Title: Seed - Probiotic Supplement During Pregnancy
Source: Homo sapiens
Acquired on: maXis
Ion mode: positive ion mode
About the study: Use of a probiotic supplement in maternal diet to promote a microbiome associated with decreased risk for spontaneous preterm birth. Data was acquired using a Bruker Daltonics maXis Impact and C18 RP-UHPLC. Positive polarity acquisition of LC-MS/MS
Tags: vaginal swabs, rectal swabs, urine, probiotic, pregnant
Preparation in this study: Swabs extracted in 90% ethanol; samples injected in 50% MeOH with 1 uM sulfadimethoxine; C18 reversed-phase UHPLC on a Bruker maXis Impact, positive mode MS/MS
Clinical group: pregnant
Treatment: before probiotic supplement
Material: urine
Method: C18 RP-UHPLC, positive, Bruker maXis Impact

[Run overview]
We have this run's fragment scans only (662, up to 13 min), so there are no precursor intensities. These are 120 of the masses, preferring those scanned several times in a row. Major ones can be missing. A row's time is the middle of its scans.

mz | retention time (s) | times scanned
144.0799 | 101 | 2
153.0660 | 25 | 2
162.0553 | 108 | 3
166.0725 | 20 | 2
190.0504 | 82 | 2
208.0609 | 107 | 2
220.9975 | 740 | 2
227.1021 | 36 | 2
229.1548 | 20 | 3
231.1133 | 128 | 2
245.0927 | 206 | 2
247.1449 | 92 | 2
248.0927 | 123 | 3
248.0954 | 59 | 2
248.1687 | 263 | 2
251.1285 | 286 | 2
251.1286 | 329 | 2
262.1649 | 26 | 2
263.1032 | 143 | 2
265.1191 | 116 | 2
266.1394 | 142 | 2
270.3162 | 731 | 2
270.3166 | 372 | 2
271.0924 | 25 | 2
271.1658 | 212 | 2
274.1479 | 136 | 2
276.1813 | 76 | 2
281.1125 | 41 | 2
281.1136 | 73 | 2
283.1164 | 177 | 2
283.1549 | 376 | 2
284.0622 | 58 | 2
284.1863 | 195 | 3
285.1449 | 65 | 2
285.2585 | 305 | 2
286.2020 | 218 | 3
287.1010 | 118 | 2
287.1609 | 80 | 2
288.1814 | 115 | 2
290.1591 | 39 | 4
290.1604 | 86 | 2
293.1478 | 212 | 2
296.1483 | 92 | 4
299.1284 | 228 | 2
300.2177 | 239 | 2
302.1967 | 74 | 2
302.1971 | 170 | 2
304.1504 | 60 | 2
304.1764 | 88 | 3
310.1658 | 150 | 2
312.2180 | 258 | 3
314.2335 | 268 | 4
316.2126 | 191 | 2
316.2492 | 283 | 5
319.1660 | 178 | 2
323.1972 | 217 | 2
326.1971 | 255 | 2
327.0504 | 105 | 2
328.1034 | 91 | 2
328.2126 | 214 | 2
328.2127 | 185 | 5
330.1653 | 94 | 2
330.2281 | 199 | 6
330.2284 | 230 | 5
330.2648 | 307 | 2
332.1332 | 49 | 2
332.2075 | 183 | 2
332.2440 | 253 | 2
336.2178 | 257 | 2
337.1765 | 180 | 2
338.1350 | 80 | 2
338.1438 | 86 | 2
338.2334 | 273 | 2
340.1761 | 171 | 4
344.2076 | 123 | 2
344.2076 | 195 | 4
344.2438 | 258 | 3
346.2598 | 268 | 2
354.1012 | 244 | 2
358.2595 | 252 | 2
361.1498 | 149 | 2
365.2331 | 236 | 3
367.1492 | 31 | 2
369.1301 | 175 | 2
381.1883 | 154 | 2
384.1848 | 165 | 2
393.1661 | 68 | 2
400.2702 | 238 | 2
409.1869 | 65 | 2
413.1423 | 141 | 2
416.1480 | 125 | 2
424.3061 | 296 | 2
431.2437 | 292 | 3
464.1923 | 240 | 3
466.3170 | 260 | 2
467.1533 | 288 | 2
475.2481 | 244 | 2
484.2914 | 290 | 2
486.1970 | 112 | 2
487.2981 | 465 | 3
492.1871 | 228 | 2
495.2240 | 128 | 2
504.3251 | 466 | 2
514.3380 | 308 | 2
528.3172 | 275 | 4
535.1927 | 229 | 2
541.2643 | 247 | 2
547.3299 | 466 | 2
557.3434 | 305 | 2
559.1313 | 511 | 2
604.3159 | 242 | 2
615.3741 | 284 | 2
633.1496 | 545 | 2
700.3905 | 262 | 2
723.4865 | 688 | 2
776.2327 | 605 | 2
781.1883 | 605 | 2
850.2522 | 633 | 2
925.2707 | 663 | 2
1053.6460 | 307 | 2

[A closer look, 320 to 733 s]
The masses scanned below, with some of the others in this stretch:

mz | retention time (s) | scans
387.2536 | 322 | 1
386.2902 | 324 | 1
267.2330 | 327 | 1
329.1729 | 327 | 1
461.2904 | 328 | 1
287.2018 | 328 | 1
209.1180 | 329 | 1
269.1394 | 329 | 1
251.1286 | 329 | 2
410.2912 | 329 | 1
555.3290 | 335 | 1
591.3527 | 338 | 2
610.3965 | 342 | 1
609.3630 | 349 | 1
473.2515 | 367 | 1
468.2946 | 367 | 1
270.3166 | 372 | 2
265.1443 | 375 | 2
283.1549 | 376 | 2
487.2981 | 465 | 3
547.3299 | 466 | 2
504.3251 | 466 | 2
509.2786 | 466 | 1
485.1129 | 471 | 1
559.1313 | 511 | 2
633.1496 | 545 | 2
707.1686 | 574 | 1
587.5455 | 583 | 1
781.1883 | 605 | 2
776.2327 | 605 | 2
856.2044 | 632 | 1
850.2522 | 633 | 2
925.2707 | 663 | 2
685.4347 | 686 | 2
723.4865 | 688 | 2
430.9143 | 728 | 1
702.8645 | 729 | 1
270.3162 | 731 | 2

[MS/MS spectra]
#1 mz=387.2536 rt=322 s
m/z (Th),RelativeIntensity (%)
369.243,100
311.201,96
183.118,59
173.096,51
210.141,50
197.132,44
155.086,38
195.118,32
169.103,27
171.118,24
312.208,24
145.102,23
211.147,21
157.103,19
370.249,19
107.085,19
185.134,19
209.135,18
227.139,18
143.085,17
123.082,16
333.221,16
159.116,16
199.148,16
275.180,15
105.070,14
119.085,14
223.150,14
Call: Composition C24H35O4+; not identified further. Likely class: Steroids and steroid derivatives.
Possible structures (probability):
  12alpha-hydroxy-3-oxochola-4,6-dien-24-oate, CC(CCC(=O)O)C1CCC2C3C=CC4=CC(=O)CCC4(C)C3CC(O)C12C as [M+H]+: 0.30
  7alpha,12alpha-dihydroxy-3-oxochol-4-en-24-oate, CC(CCC(=O)O)C1CCC2C3C(O)CC4=CC(=O)CCC4(C)C3CC(O)C12C as [M+H-H2O]+: 0.05
  something else: 0.65
Peaks:
  105.070 C8H9+
  107.085 C8H11+
  119.085 C9H11+
  123.082 C8H11O+
  145.102 C11H13+
  155.086 C12H11+
  157.103 C12H13+
  173.096 C12H13O+
  183.118 C14H15+
  195.118 C15H15+
  199.148 C15H19+
  210.141 C16H18+•
  223.150 C17H19+
  275.180 C21H23+
  311.201 C21H27O2+ loss of C3H8O2
  333.221 C24H29O+ loss of 3 H2O
  369.243 C24H33O3+ loss of H2O

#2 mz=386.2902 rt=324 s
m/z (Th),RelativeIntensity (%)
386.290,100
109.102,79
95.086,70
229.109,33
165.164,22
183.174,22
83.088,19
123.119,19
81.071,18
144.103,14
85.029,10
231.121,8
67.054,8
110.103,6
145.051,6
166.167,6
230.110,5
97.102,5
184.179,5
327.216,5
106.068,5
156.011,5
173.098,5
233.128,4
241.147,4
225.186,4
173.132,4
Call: Composition C21H40NO5+; not identified further.
Peaks:
  67.054 C5H7+
  81.071 C6H9+
  85.029 C4H5O2+
  95.086 C7H11+
  97.102 C7H13+
  109.102 C8H13+
  145.051 C6H9O4+
  165.164 C12H21+
  173.132 C13H17+
  183.174 C12H23O+
  225.186 C14H25O2+
  229.109 C11H17O5+
  386.290 C21H40NO5+ precursor

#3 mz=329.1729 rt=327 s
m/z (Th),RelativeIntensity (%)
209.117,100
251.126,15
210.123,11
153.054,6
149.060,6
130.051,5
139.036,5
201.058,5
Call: Best ion formula, uncertain: C18H26NaO4+.
Peaks:
  139.036 C5H8NaO3+
  149.060 C9H9O2+
  153.054 C8H9O3+
  209.117 C12H17O3+
  251.126 C12H20NaO4+ loss of C6H6

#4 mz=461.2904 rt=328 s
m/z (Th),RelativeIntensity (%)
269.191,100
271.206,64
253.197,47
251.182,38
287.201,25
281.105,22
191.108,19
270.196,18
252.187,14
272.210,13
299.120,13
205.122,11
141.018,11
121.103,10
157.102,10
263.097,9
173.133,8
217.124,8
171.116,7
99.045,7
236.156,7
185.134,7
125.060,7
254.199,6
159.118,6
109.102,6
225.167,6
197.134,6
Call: Best ion formula, uncertain: C27H41O6+. Likely class: Steroids and steroid derivatives.
Peaks:
  99.045 C5H7O2+
  109.102 C8H13+
  125.060 C7H9O2+
  141.018 C6H5O4+
  157.102 C12H13+
  159.118 C12H15+
  171.116 C13H15+
  173.133 C13H17+
  191.108 C12H15O2+
  197.134 C15H17+
  217.124 C14H17O2+
  253.197 C19H25+
  269.191 C19H25O+
  271.206 C19H27O+
  287.201 C19H27O2+

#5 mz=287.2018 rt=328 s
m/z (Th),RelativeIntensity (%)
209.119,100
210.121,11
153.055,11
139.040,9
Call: Best ion formula, uncertain: C19H27O2+. This spectrum alone may not be enough to confirm it. Much of the strong signal is not assigned to this ion.

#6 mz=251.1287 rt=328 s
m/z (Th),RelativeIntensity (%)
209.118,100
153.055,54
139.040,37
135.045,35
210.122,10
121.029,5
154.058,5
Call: C14H19O4+; most likely C14H18O4 as [M+H]+. No structure assigned.
Peaks:
  121.029 C7H5O2+
  135.045 C8H7O2+
  139.040 C7H7O3+
  153.055 C8H9O3+ loss of C6H10O
  209.118 C12H17O3+ loss of C2H2O

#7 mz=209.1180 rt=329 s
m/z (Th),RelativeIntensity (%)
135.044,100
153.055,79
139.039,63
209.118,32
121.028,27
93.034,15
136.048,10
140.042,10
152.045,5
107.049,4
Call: C12H17O3+; most likely C12H16O3 as [M+H]+. No structure assigned.
Peaks:
  93.034 C6H5O+
  107.049 C7H7O+
  121.028 C7H5O2+ loss of C5H12O
  135.044 C8H7O2+ loss of C4H10O
  139.039 C7H7O3+ loss of C5H10
  153.055 C8H9O3+ loss of C4H8
  209.118 C12H17O3+ precursor

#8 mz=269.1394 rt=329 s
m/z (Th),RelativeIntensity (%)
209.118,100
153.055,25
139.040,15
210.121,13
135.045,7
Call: Composition C14H21O5+; not identified further.
Peaks:
  135.045 C8H7O2+
  139.040 C7H7O3+
  153.055 C8H9O3+
  209.118 C12H17O3+ loss of C2H4O2

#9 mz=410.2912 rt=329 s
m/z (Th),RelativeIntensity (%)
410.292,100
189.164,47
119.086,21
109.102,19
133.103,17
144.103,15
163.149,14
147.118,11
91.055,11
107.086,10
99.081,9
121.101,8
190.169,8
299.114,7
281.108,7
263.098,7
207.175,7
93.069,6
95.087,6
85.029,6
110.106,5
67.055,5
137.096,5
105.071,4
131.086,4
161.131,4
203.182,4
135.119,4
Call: C23H40NO5+; most likely C23H39NO5 as [M+H]+. No structure assigned.
Peaks:
  67.055 C5H7+
  85.029 C4H5O2+
  91.055 C7H7+
  93.069 C7H9+
  99.081 C6H11O+
  107.086 C8H11+
  109.102 C8H13+
  119.086 C9H11+
  121.101 C9H13+
  131.086 C10H11+
  137.096 C9H13O+
  144.103 C7H14NO2+
  147.118 C11H15+
  163.149 C12H19+
  189.164 C14H21+
  207.175 C14H23O+
  410.292 C23H40NO5+ precursor

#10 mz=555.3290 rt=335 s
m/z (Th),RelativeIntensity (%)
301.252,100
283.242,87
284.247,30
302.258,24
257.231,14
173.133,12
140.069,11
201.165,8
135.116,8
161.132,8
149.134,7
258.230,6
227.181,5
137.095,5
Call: C28H47N2O9+; most likely C28H43NO9 as [M+NH4]+. No structure assigned.

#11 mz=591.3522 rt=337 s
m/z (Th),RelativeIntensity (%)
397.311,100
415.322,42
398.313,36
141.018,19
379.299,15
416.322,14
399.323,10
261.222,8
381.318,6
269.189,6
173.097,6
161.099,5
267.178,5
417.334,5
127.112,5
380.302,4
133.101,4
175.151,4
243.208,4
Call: Best ion formula, uncertain: C33H51O9+. Likely class: Steroids and steroid derivatives.
Peaks:
  127.112 C8H15O+
  133.101 C10H13+
  141.018 C6H5O4+
  173.097 C12H13O+
  261.222 C18H29O+
  381.318 C27H41O+
  397.311 C27H41O2+
  415.322 C27H43O3+

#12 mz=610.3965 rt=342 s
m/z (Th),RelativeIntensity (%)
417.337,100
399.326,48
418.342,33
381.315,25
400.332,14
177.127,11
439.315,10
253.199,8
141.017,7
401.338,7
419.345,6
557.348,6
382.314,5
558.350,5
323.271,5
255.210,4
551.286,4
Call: C33H56NO9+; most likely C33H52O9 as [M+NH4]+. No structure assigned. Likely class: Steroids and steroid derivatives.
Peaks:
  177.127 C12H17O+
  381.315 C27H41O+
  399.326 C27H43O2+
  417.337 C27H45O3+
  557.348 C33H49O7+ loss of 2 H2O + NH3

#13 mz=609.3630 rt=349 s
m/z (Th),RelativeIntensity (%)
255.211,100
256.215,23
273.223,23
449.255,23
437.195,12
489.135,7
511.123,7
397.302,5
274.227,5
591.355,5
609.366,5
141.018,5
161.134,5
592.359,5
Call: C33H53O10+; most likely C33H52O10 as [M+H]+. No structure assigned. Likely class: Steroids and steroid derivatives.
Peaks:
  141.018 C6H5O4+
  161.134 C12H17+
  255.211 C19H27+
  273.223 C19H29O+
  449.255 C25H37O7+
  591.355 C33H51O9+ loss of H2O
  609.366 C33H53O10+ precursor

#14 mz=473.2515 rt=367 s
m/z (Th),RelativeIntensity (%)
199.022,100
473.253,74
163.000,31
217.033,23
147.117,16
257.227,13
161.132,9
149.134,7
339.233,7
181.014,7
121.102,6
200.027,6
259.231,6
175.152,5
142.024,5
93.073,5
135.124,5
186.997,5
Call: C25H38NaO7+; most likely C25H38O7 as [M+Na]+. No structure assigned.
Possible structures for C25H38O7 [M+Na]+ (probability):
  CC12C=CCC1C1CCC3CC(OC4OC(C(=O)O)C(O)C(O)C4O)CCC3(C)C1CC2: 0.50
  something else: 0.50
Peaks:
  121.102 C9H13+
  147.117 C11H15+
  161.132 C12H17+
  163.000 C6H4NaO4+
  181.014 C8H5O5+
  199.022 C6H8NaO6+
  217.033 C6H10NaO7+
  257.227 C19H29+
  339.233 C23H31O2+
  473.253 C25H38NaO7+ precursor

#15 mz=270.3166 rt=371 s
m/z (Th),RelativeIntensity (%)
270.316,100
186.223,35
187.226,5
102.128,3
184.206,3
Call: Composition C18H40N+; not identified further. Likely class: Organonitrogen compounds.
Peaks:
  102.128 C6H16N+
  184.206 C12H26N+ loss of C6H14
  186.223 C12H28N+ loss of C6H12
  270.316 C18H40N+ precursor

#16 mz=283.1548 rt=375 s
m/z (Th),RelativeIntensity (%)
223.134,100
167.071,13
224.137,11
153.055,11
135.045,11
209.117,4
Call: C15H23O5+; most likely C15H22O5 as [M+H]+. No structure assigned.
Peaks:
  135.045 C8H7O2+
  153.055 C8H9O3+
  167.071 C9H11O3+
  209.117 C12H17O3+ loss of C3H6O2
  223.134 C13H19O3+ loss of C2H4O2

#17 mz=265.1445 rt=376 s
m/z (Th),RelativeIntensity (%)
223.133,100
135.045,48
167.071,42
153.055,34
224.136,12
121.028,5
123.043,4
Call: Elutes with scan 16, and together they fit one molecule, C15H22O5, as [M+H]+ there and [M+H-H2O]+ here. That would make the ion C15H21O4+.
Peaks:
  121.028 C7H5O2+
  135.045 C8H7O2+
  153.055 C8H9O3+
  167.071 C9H11O3+ loss of C6H10O
  223.133 C13H19O3+ loss of C2H2O

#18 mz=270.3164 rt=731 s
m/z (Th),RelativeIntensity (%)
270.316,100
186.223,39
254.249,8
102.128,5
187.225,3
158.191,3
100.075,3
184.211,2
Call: Composition C18H40N+; not identified further. Likely class: Organonitrogen compounds.
Peaks:
  102.128 C6H16N+
  158.191 C10H24N+
  186.223 C12H28N+ loss of C6H12
  270.316 C18H40N+ precursor

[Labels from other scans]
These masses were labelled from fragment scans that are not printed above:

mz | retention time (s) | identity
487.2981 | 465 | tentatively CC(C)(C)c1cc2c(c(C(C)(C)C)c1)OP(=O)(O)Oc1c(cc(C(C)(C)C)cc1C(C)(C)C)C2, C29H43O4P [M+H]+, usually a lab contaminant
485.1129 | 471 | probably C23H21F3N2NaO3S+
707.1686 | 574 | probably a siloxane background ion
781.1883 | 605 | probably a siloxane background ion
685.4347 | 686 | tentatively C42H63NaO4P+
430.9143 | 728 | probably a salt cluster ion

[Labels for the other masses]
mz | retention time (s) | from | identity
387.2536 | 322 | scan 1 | C24H35O4+
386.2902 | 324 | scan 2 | C21H40NO5+
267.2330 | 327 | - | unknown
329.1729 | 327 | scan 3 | tentatively C18H26NaO4+
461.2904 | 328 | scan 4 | tentatively C27H41O6+
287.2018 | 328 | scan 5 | tentatively C19H27O2+ (the spectrum may be mixed)
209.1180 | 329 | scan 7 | probably C12H16O3 [M+H]+
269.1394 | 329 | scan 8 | C14H21O5+
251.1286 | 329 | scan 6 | probably C14H18O4 [M+H]+
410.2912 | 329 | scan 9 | probably C23H39NO5 [M+H]+
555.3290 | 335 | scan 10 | probably C28H43NO9 [M+NH4]+
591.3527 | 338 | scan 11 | tentatively C33H51O9+
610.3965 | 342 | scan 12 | probably C33H52O9 [M+NH4]+
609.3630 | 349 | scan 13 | probably C33H52O10 [M+H]+
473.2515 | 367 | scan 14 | probably C25H38O7 [M+Na]+
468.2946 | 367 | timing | probably [M+NH4]+ of the molecule that gives 473.2515 (C25H38O7)
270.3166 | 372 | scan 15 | C18H40N+
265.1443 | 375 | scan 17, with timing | probably [M+H-H2O]+ of the molecule that gives 283.1549 (C15H22O5)
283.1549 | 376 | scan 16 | probably C15H22O5 [M+H]+
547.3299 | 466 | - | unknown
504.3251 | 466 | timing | probably [M+NH4]+ of the molecule that gives 487.2981 (C29H43O4P), usually a lab contaminant
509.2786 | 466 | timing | probably [M+Na]+ of the molecule that gives 487.2981 (C29H43O4P), usually a lab contaminant
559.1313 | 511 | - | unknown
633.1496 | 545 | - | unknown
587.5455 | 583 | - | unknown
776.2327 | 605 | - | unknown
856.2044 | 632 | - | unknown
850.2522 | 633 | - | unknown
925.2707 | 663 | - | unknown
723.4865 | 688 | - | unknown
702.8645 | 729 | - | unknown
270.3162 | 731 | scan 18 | C18H40N+

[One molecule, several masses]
- At 367 s, 2 masses probably come from one molecule, C25H38O7: 473.2515 [M+Na]+ and 468.2946 [M+NH4]+.
- At 376 s, 2 masses probably come from one molecule, C15H22O5: 283.1549 [M+H]+ and 265.1443 [M+H-H2O]+.
- At 465 s, 3 masses probably come from one molecule, tentatively CC(C)(C)c1cc2c(c(C(C)(C)C)c1)OP(=O)(O)Oc1c(cc(C(C)(C)C)cc1C(C)(C)C)C2 (C29H43O4P), usually a lab contaminant: 487.2981 [M+H]+, 509.2786 [M+Na]+ and 504.3251 [M+NH4]+.